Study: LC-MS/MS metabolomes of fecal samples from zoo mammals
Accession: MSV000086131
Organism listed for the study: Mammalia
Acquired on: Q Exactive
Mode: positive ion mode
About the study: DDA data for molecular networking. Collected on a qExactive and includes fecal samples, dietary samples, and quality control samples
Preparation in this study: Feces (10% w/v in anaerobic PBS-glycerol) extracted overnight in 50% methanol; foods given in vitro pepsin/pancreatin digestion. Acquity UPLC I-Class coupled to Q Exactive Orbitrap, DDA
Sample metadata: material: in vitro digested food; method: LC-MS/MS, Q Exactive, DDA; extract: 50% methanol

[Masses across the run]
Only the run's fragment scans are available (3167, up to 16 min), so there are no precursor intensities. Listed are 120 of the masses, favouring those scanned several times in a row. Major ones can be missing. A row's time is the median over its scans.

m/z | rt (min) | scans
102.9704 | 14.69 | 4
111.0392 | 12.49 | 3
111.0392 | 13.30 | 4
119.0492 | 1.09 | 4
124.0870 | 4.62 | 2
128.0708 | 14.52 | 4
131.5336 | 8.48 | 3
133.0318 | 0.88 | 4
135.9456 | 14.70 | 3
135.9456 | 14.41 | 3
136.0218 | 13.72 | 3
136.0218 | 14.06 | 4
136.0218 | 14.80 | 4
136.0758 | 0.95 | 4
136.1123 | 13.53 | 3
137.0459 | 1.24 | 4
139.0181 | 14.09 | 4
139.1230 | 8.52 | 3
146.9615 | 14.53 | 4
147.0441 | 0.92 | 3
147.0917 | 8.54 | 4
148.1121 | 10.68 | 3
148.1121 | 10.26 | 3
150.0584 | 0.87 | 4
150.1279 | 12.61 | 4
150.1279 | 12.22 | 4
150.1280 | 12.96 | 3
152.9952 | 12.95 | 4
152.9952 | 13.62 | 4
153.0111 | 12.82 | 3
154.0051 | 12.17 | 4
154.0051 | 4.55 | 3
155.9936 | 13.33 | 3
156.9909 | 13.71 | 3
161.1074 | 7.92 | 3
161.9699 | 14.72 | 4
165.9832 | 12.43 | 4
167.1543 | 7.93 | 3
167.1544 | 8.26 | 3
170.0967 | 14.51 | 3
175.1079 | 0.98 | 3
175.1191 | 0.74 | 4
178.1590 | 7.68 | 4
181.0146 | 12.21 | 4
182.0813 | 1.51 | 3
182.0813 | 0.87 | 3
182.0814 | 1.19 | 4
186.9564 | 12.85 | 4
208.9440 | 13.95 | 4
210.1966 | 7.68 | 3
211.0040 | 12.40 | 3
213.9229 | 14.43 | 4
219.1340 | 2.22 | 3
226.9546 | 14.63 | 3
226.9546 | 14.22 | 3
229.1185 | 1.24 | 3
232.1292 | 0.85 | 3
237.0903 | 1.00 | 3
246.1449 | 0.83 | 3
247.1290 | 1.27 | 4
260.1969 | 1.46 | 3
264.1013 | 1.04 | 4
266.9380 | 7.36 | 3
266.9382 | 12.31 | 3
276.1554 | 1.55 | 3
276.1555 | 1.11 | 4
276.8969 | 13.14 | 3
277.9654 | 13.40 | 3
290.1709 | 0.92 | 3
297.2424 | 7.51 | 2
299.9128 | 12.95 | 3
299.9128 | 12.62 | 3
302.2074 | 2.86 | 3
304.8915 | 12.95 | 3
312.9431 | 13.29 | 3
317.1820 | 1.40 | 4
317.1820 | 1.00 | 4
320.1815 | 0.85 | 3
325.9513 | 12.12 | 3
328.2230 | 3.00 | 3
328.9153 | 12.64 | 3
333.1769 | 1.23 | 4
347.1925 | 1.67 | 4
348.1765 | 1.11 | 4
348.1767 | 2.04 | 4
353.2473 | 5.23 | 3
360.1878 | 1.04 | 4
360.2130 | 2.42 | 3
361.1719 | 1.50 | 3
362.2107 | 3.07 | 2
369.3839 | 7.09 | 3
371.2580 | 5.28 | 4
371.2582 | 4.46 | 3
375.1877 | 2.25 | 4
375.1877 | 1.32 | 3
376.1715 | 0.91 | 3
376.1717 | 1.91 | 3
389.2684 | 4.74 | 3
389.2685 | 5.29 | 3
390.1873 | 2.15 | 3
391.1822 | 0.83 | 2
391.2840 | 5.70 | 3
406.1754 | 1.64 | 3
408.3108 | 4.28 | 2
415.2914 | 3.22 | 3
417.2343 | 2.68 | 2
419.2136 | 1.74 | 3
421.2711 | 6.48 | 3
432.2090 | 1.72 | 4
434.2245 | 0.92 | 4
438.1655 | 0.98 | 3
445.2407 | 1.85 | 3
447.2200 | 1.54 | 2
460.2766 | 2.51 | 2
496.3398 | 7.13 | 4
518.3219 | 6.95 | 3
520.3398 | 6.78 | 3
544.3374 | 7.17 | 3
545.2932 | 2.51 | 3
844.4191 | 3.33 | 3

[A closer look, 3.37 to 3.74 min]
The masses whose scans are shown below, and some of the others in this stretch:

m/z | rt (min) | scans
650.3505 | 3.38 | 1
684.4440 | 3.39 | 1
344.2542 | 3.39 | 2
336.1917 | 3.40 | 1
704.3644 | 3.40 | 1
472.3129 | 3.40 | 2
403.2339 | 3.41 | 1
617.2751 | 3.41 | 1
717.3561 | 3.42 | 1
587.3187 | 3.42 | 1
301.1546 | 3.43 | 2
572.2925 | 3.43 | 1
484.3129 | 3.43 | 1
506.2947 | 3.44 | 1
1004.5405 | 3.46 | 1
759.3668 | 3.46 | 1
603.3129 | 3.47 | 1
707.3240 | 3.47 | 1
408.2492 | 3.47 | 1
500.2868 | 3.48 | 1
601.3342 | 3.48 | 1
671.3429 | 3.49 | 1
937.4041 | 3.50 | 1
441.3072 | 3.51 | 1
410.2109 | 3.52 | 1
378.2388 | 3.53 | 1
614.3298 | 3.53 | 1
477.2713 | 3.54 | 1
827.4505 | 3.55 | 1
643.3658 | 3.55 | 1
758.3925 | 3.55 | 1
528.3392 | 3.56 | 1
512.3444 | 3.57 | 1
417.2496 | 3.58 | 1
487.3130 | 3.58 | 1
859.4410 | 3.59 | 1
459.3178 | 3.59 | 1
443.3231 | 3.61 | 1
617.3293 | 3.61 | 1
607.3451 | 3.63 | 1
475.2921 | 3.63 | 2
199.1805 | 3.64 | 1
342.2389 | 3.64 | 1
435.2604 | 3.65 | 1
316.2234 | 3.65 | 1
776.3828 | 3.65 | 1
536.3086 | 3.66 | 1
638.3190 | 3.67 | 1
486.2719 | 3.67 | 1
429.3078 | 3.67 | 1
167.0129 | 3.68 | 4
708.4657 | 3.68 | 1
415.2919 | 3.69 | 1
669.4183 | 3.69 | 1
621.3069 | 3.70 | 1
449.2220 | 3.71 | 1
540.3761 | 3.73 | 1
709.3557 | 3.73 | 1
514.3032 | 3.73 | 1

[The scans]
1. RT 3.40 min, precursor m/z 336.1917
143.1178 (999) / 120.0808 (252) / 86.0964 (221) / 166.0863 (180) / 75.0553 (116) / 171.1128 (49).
Likely formula C17H25N3O4 ([M+H]+, ion C17H26N3O4+). Estimated probability 0.98.
Chance of each structure for C17H25N3O4 [M+H]+:
- Gly-Ile-Phe, CCC(C)C(NC(=O)CN)C(=O)NC(Cc1ccccc1)C(=O)O 0.22
- Gly-Leu-Phe, CC(C)CC(NC(=O)CN)C(=O)NC(Cc1ccccc1)C(=O)O 0.19
- none of these 0.59
Annotated peaks:
- 75.0553: C2H7N2O+
- 86.0964: C5H12N+
- 120.0808: C8H10N+
- 143.1178: C7H15N2O+
- 166.0863: C9H12NO2+
- 171.1128: C8H15N2O2+

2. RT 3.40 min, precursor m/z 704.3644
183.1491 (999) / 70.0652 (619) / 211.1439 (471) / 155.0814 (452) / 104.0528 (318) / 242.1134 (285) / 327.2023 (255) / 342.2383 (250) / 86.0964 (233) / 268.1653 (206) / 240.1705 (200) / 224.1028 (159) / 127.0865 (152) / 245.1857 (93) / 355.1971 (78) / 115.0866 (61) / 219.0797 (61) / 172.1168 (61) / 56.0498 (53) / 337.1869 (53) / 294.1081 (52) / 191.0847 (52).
By mass alone: 155.0814 C7H11N2O2+, 127.0865 C6H11N2O+, 115.0866 C5H11N2O+, 86.0964 C5H12N+, 70.0652 C4H8N+, 56.0498 C3H6N+.

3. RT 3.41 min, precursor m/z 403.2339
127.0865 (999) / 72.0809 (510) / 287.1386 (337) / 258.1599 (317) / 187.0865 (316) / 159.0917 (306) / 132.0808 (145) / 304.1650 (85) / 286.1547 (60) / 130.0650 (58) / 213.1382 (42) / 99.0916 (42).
Tentatively CC(C)C(N)C(=O)NC(Cc1c[nH]c2ccccc12)C(=O)NC(C(=O)O)C(C)C or a related isomer (C21H30N4O4, [M+H]+). Estimated probability 0.50. Class: Carboxylic acids and derivatives.
Annotated peaks:
- 72.0809: C4H10N+
- 99.0916: C5H11N2+
- 127.0865: C6H11N2O+
- 130.0650: C9H8N+
- 132.0808: C9H10N+
- 159.0917: C10H11N2+
- 187.0865: C11H11N2O+
- 213.1382: C14H17N2+
- 258.1599: C15H20N3O+
- 286.1547: C16H20N3O2+
- 287.1386: C16H19N2O3+
- 304.1650: C16H22N3O3+

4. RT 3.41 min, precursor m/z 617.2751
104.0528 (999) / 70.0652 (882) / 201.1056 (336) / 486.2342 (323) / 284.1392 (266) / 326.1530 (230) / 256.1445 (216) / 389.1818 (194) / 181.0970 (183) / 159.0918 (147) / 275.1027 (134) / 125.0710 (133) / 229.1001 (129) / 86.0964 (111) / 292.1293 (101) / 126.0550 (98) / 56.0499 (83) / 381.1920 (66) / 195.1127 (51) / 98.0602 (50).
Likely formula C29H40N6O7S ([M+H]+, ion C29H41N6O7S+). Estimated probability 0.77.
Annotated peaks:
- 56.0499: C3H6N+
- 70.0652: C4H8N+
- 86.0964: C5H12N+
- 98.0602: C5H8NO+
- 104.0528: C4H10NS+
- 125.0710: C6H9N2O+
- 126.0550: C6H8NO2+
- 159.0918: C10H11N2+
- 181.0970: C9H13N2O2+
- 195.1127: C10H15N2O2+
- 201.1056: C9H17N2OS+
- 229.1001: C10H17N2O2S+
- 292.1293: C14H18N3O4+
- 486.2342: C24H32N5O6+

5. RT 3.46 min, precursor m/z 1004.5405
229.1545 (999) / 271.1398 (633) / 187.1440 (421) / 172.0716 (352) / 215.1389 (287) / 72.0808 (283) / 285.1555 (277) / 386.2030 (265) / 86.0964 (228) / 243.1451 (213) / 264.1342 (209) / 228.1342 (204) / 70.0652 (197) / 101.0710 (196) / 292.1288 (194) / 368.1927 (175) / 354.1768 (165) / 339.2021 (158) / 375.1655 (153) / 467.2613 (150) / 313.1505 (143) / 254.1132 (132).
Ion formula probably C46H74N11O14+. Estimated probability 0.82. Class: Polypeptides.
Annotated peaks:
- 70.0652: C4H8N+
- 72.0808: C4H10N+
- 86.0964: C5H12N+
- 101.0710: C4H9N2O+
- 172.0716: C6H10N3O3+
- 187.1440: C9H19N2O2+
- 215.1389: C10H19N2O3+
- 228.1342: C10H18N3O3+
- 229.1545: C11H21N2O3+
- 243.1451: C10H19N4O3+
- 254.1132: C11H16N3O4+
- 264.1342: C13H18N3O3+
- 271.1398: C11H19N4O4+
- 285.1555: C12H21N4O4+
- 292.1288: C14H18N3O4+
- 313.1505: C13H21N4O5+
- 368.1927: C16H26N5O5+

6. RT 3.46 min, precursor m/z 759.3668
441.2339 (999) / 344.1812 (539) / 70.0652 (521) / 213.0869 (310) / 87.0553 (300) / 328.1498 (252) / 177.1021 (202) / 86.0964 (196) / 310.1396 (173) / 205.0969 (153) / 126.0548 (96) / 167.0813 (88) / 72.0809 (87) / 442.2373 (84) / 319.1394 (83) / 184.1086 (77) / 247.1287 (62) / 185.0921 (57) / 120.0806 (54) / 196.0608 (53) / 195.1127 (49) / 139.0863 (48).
Ion formula probably C35H51N8O11+. Another ion of the same compound would help confirm this. Estimated probability 0.79.
Annotated peaks:
- 70.0652: C4H8N+
- 72.0809: C4H10N+
- 86.0964: C5H12N+
- 87.0553: C3H7N2O+
- 120.0806: C8H10N+
- 126.0548: C6H8NO2+
- 139.0863: C7H11N2O+
- 167.0813: C8H11N2O2+
- 177.1021: C10H13N2O+
- 184.1086: C8H14N3O2+
- 185.0921: C8H13N2O3+
- 195.1127: C10H15N2O2+
- 205.0969: C11H13N2O2+
- 213.0869: C9H13N2O4+
- 247.1287: C10H19N2O5+
- 310.1396: C14H20N3O5+
- 328.1498: C14H22N3O6+
- 344.1812: C15H26N3O6+

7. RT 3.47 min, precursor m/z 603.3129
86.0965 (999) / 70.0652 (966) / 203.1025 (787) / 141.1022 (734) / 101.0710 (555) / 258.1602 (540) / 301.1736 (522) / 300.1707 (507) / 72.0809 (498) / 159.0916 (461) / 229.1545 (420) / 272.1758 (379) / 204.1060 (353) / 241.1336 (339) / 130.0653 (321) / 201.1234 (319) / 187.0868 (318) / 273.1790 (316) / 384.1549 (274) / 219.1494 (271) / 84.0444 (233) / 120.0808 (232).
Likely formula C29H42N6O8 ([M+H]+, ion C29H43N6O8+). Estimated probability 0.86. Class: Polypeptides. This scan alone may not settle the call.
Annotated peaks:
- 70.0652: C4H8N+
- 72.0809: C4H10N+
- 84.0444: C4H6NO+
- 86.0965: C5H12N+
- 101.0710: C4H9N2O+
- 120.0808: C8H10N+
- 130.0653: C9H8N+
- 141.1022: C7H13N2O+
- 159.0916: C10H11N2+
- 187.0868: C11H11N2O+
- 201.1234: C9H17N2O3+
- 203.1025: C8H15N2O4+
- 219.1494: C13H19N2O+
- 229.1545: C11H21N2O3+
- 241.1336: C15H17N2O+
- 258.1602: C15H20N3O+
- 272.1758: C16H22N3O+
- 300.1707: C17H22N3O2+
- 301.1736: C12H23N5O4+•
- 384.1549: C20H22N3O5+

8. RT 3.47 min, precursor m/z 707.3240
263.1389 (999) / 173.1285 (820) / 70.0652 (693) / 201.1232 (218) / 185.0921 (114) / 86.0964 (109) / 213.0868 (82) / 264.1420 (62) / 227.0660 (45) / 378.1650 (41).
Ion formula probably C32H47N6O12+. Estimated probability 0.57.
Chance of each structure for C32H46N6O12 [M+H]+:
- CC(C)CC(N)C(=O)NC(CC(=O)O)C(=O)NC(C(=O)NC(CC(=O)O)C(=O)N1CCCC1C(=O)NC(Cc1ccccc1)C(=O)O)C(C)O 0.32
- none of these 0.68
Annotated peaks:
- 70.0652: C4H8N+
- 86.0964: C5H12N+
- 173.1285: C8H17N2O2+
- 185.0921: C8H13N2O3+
- 201.1232: C9H17N2O3+
- 213.0868: C9H13N2O4+
- 227.0660: C9H11N2O5+
- 263.1389: C14H19N2O3+
- 378.1650: C18H24N3O6+

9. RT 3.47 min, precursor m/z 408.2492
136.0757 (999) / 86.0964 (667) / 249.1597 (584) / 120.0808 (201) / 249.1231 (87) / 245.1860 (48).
Tentatively Tyr-Leu-Ile, CCC(C)C(NC(=O)C(CC(C)C)NC(=O)C(N)Cc1ccc(O)cc1)C(=O)O or a related isomer (C21H33N3O5, [M+H]+). Estimated probability 0.52.
Chance of each structure for C21H33N3O5 [M+H]+:
- Tyr-Leu-Leu, CC(C)CC(NC(=O)C(CC(C)C)NC(=O)C(N)Cc1ccc(O)cc1)C(=O)O 0.04
- Tyr-Leu-Ile, CCC(C)C(NC(=O)C(CC(C)C)NC(=O)C(N)Cc1ccc(O)cc1)C(=O)O 0.04
- Neurotensin 11-13, CCC(C)C(NC(=O)C(N)Cc1ccc(O)cc1)C(=O)NC(CC(C)C)C(=O)O 0.03
- Leu-Tyr-Ile, CCC(C)C(NC(=O)C(Cc1ccc(O)cc1)NC(=O)C(N)CC(C)C)C(=O)O 0.03
- none of these 0.86
Annotated peaks:
- 86.0964: C5H12N+
- 120.0808: C8H10N+
- 136.0757: C8H10NO+
- 245.1860: C12H25N2O3+
- 249.1231: C13H17N2O3+
- 249.1597: C14H21N2O2+

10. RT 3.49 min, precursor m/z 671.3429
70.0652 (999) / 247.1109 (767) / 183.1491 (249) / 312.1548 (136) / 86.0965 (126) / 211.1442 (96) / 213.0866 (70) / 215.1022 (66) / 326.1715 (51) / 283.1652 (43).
By mass alone: 86.0965 C5H12N+, 70.0652 C4H8N+.

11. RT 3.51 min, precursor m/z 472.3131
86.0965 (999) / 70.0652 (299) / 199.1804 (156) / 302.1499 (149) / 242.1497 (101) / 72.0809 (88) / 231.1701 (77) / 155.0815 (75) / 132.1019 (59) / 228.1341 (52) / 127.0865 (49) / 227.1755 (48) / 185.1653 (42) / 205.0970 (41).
Tentatively CC(C)CC(N)C(=O)NCC(=O)NCC(=O)NC(CC(C)C)C(=O)NC(CC(C)C)C(=O)O or a related isomer (C22H41N5O6, [M+H]+). Estimated probability 0.52. Class: Polypeptides. This scan alone may not settle the call.
Annotated peaks:
- 70.0652: C4H8N+
- 72.0809: C4H10N+
- 86.0965: C5H12N+
- 127.0865: C6H11N2O+
- 132.1019: C6H14NO2+
- 155.0815: C7H11N2O2+
- 185.1653: C10H21N2O+
- 199.1804: C11H23N2O+
- 205.0970: C11H13N2O2+
- 227.1755: C12H23N2O2+
- 228.1341: C10H18N3O3+
- 231.1701: C11H23N2O3+
- 242.1497: C11H20N3O3+

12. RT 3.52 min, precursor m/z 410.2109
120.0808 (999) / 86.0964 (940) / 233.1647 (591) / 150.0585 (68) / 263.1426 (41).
Likely formula C20H31N3O4S ([M+H]+, ion C20H32N3O4S+). Estimated probability 1.00. Class: Polypeptides.
Chance of each structure for C20H31N3O4S [M+H]+:
- Leu-Phe-Met, CSCCC(NC(=O)C(Cc1ccccc1)NC(=O)C(N)CC(C)C)C(=O)O 0.06
- Ile-Phe-Met, CCC(C)C(N)C(=O)NC(Cc1ccccc1)C(=O)NC(CCSC)C(=O)O 0.06
- none of these 0.88
Annotated peaks:
- 86.0964: C5H12N+
- 120.0808: C8H10N+
- 150.0585: C5H12NO2S+
- 233.1647: C14H21N2O+

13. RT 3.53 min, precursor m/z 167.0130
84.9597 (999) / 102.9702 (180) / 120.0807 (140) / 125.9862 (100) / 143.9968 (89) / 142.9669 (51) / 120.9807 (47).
Likely calcium adduct ion: CaC5H7N2O2+. Estimated probability 0.86.

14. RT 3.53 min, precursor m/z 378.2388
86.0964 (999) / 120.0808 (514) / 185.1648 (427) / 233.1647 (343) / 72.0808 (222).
Likely formula C20H31N3O4 ([M+H]+, ion C20H32N3O4+). Estimated probability 0.99. Class: Polypeptides.
Chance of each structure for C20H31N3O4 [M+H]+:
- Val-Leu-Phe, CC(C)CC(NC(=O)C(N)C(C)C)C(=O)NC(Cc1ccccc1)C(=O)O 0.19
- Val-Ile-Phe, CCC(C)C(NC(=O)C(N)C(C)C)C(=O)NC(Cc1ccccc1)C(=O)O 0.08
- none of these 0.73
Annotated peaks:
- 72.0808: C4H10N+
- 86.0964: C5H12N+
- 120.0808: C8H10N+
- 185.1648: C10H21N2O+
- 233.1647: C14H21N2O+

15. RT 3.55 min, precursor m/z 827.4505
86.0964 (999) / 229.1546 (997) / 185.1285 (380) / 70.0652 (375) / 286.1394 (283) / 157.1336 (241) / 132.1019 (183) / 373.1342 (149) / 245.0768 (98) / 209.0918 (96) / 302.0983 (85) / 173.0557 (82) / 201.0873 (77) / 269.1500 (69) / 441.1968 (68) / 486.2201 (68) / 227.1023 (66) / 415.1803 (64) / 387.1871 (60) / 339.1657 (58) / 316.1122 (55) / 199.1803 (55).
Ion formula probably C37H63N8O13+. Estimated probability 0.56.
Annotated peaks:
- 70.0652: C4H8N+
- 86.0964: C5H12N+
- 132.1019: C6H14NO2+
- 157.1336: C8H17N2O+
- 173.0557: C6H9N2O4+
- 185.1285: C9H17N2O2+
- 199.1803: C11H23N2O+
- 209.0918: C10H13N2O3+
- 227.1023: C10H15N2O4+
- 229.1546: C11H21N2O3+
- 245.0768: C9H13N2O6+
- 286.1394: C12H20N3O5+
- 302.0983: C11H16N3O7+
- 316.1122: C24H14N+
- 486.2201: C20H32N5O9+

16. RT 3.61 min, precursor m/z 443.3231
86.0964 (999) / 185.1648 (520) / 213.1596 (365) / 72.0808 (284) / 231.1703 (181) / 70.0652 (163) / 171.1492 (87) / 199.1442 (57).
Likely formula C22H42N4O5 ([M+H]+, ion C22H43N4O5+). Estimated probability 0.98.
Annotated peaks:
- 70.0652: C4H8N+
- 72.0808: C4H10N+
- 86.0964: C5H12N+
- 171.1492: C9H19N2O+
- 185.1648: C10H21N2O+
- 199.1442: C10H19N2O2+
- 213.1596: C11H21N2O2+
- 231.1703: C11H23N2O3+

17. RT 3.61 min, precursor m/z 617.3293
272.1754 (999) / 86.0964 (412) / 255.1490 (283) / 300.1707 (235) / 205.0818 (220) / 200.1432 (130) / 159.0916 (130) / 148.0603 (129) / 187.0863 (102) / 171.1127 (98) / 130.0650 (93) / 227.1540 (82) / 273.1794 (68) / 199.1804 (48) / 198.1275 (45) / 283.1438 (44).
Ion formula probably C30H45N6O8+. Estimated probability 0.57.
Annotated peaks:
- 86.0964: C5H12N+
- 130.0650: C9H8N+
- 148.0603: C5H10NO4+
- 159.0916: C10H11N2+
- 171.1127: C8H15N2O2+
- 187.0863: C11H11N2O+
- 198.1275: C14H16N+
- 199.1804: C11H23N2O+
- 200.1432: C14H18N+
- 205.0818: C7H13N2O5+
- 227.1540: C15H19N2+
- 255.1490: C16H19N2O+
- 272.1754: C16H22N3O+
- 283.1438: C17H19N2O2+
- 300.1707: C17H22N3O2+

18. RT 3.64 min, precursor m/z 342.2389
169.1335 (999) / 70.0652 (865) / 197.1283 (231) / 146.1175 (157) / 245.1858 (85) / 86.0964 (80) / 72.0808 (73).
Likely formula C17H31N3O4 ([M+H]+, ion C17H32N3O4+). Estimated probability 0.99.
Chance of each structure for C17H31N3O4 [M+H]+:
- COC(=O)C(CC(C)C)NC(=O)C(NC(=O)C1CCCN1)C(C)C (in silico) 0.13
- CCC(C)C(NC(=O)C(NC(=O)C1CCCN1)C(C)C)C(=O)OC (in silico) 0.11
- none of these 0.76
Annotated peaks:
- 70.0652: C4H8N+
- 72.0808: C4H10N+
- 86.0964: C5H12N+
- 146.1175: C7H16NO2+
- 169.1335: C9H17N2O+
- 197.1283: C10H17N2O2+
- 245.1858: C12H25N2O3+

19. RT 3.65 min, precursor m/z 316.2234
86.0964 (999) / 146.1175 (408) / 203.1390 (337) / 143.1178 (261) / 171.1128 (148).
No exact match. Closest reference: H-Leu-Ile-OH, CCC(C)C(NC(=O)C(N)CC(C)C)C(=O)O ([M+H]+ 245.1860), shifted by +71.0371 (+C3H5NO). (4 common, 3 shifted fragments) Ion C15H30N3O4+, neutral C15H29N3O4.
Annotated peaks:
- 86.0964: C5H12N+
- 143.1178: C7H15N2O+
- 146.1175: C7H16NO2+
- 203.1390: C9H19N2O3+

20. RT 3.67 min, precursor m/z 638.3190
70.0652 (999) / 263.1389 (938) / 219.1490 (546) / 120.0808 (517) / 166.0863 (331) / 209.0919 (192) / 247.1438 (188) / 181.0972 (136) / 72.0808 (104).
The ion is C33H44N5O8+. Estimated probability 1.00. Class: Carboxylic acids and derivatives.
Annotated peaks:
- 70.0652: C4H8N+
- 72.0808: C4H10N+
- 120.0808: C8H10N+
- 166.0863: C9H12NO2+
- 181.0972: C9H13N2O2+
- 209.0919: C10H13N2O3+
- 219.1490: C13H19N2O+
- 247.1438: C14H19N2O2+
- 263.1389: C14H19N2O3+

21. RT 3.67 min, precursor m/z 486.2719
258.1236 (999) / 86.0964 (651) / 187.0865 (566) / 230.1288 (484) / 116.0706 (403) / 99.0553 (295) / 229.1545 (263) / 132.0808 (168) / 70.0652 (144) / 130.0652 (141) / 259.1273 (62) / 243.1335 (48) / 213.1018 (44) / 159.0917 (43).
By mass alone: 132.0808 C9H10N+, 130.0652 C9H8N+, 116.0706 C5H10NO2+, 99.0553 C4H7N2O+, 86.0964 C5H12N+, 70.0652 C4H8N+.

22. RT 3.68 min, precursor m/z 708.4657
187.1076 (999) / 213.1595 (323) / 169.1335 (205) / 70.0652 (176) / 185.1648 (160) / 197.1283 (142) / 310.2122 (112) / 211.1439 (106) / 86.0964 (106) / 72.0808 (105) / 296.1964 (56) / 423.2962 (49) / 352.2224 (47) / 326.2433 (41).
By mass alone: 169.1335 C9H17N2O+, 86.0964 C5H12N+, 72.0808 C4H10N+, 70.0652 C4H8N+.

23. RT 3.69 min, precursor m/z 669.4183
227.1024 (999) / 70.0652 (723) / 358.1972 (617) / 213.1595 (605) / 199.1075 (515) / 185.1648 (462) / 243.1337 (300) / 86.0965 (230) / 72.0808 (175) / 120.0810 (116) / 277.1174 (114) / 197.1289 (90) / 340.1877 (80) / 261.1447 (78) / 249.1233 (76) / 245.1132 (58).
Ion formula probably C32H57N6O9+. Estimated probability 0.55.
Annotated peaks:
- 70.0652: C4H8N+
- 72.0808: C4H10N+
- 86.0965: C5H12N+
- 120.0810: C8H10N+
- 185.1648: C10H21N2O+
- 197.1289: C10H17N2O2+
- 199.1075: C9H15N2O3+
- 213.1595: C11H21N2O2+
- 227.1024: C10H15N2O4+
- 243.1337: C11H19N2O4+
- 245.1132: C10H17N2O5+
- 249.1233: C13H17N2O3+
- 261.1447: C11H21N2O5+
- 277.1174: C14H17N2O4+
- 358.1972: C16H28N3O6+

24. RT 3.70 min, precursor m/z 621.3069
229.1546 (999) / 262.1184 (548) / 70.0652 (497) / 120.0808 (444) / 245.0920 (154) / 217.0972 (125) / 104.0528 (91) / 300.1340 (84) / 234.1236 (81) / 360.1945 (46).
Likely formula C29H44N6O7S ([M+H]+, ion C29H45N6O7S+). Estimated probability 0.99.
Chance of each structure for C29H44N6O7S [M+H]+:
- CSCCC(NC(=O)C(CC(N)=O)NC(=O)C(N)Cc1ccccc1)C(=O)N1CCCC1C(=O)NC(CC(C)C)C(=O)O (in silico) 0.07
- CCC(C)C(NC(=O)C1CCCN1C(=O)C(CCSC)NC(=O)C(CC(N)=O)NC(=O)C(N)Cc1ccccc1)C(=O)O (in silico) 0.03
- none of these 0.90
Annotated peaks:
- 70.0652: C4H8N+
- 104.0528: C4H10NS+
- 120.0808: C8H10N+
- 217.0972: C12H13N2O2+
- 229.1546: C11H21N2O3+
- 234.1236: C12H16N3O2+
- 262.1184: C13H16N3O3+
- 360.1945: C16H30N3O4S+

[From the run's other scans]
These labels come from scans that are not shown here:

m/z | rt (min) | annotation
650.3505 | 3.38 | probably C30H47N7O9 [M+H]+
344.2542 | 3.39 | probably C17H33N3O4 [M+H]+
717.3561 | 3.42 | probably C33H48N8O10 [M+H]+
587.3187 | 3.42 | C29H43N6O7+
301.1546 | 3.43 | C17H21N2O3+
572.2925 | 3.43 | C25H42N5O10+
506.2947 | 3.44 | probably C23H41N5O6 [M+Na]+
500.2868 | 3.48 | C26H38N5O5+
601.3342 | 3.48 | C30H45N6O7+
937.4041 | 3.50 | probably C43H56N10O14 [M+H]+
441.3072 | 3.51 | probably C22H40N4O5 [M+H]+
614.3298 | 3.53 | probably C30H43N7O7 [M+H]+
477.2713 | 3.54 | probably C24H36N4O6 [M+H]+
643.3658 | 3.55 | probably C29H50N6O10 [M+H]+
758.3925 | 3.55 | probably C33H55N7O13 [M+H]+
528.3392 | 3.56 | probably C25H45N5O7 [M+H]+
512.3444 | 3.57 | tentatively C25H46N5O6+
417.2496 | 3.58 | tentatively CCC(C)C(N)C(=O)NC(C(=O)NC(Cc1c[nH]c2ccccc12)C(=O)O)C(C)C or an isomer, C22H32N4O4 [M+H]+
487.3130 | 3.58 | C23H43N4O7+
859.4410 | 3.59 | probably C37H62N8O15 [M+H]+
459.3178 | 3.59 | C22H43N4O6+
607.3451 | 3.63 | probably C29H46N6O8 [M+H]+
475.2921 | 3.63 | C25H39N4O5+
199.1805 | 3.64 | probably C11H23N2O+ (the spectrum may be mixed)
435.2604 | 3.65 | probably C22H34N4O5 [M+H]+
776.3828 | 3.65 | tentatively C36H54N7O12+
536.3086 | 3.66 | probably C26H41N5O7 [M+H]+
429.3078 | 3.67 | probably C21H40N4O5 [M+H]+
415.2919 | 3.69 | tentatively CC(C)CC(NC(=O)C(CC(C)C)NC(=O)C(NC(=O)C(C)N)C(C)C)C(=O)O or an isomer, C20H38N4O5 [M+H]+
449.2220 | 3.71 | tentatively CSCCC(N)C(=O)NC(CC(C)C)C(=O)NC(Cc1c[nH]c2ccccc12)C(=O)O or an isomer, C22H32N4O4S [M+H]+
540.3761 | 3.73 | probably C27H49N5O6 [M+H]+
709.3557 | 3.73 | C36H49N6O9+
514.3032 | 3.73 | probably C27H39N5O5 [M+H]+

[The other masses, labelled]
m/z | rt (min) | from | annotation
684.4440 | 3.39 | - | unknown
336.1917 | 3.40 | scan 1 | probably C17H25N3O4 [M+H]+
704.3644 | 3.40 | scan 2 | unknown
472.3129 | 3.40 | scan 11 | tentatively CC(C)CC(N)C(=O)NCC(=O)NCC(=O)NC(CC(C)C)C(=O)NC(CC(C)C)C(=O)O or an isomer, C22H41N5O6 [M+H]+
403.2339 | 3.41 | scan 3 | tentatively CC(C)C(N)C(=O)NC(Cc1c[nH]c2ccccc12)C(=O)NC(C(=O)O)C(C)C or an isomer, C21H30N4O4 [M+H]+
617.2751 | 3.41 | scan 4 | probably C29H40N6O7S [M+H]+
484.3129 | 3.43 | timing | probably [M+H]+ of the molecule that gives 506.2947 (C23H41N5O6)
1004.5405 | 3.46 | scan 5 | tentatively C46H74N11O14+
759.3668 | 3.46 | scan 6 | tentatively C35H51N8O11+
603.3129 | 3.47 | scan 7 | probably C29H42N6O8 [M+H]+
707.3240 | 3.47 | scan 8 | tentatively C32H47N6O12+
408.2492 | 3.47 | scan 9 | tentatively Tyr-Leu-Ile or an isomer, C21H33N3O5 [M+H]+
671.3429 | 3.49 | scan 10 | unknown
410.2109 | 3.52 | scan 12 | probably C20H31N3O4S [M+H]+
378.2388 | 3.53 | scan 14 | probably C20H31N3O4 [M+H]+
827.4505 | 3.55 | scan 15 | tentatively C37H63N8O13+
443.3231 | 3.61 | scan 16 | probably C22H42N4O5 [M+H]+
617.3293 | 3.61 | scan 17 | tentatively C30H45N6O8+
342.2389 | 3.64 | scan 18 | probably C17H31N3O4 [M+H]+
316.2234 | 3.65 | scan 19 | probably C15H29N3O4 [M+H]+
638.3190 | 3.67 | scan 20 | C33H44N5O8+
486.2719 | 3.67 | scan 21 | unknown
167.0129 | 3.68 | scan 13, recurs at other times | probably a calcium adduct ion (perhaps background, or a peak's tail)
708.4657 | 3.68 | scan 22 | unknown
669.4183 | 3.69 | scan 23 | tentatively C32H57N6O9+
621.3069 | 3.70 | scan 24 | probably C29H44N6O7S [M+H]+

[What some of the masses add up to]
- At 3.44 min, 2 masses probably come from one molecule, C23H41N5O6: 506.2947 [M+Na]+ and 484.3129 [M+H]+.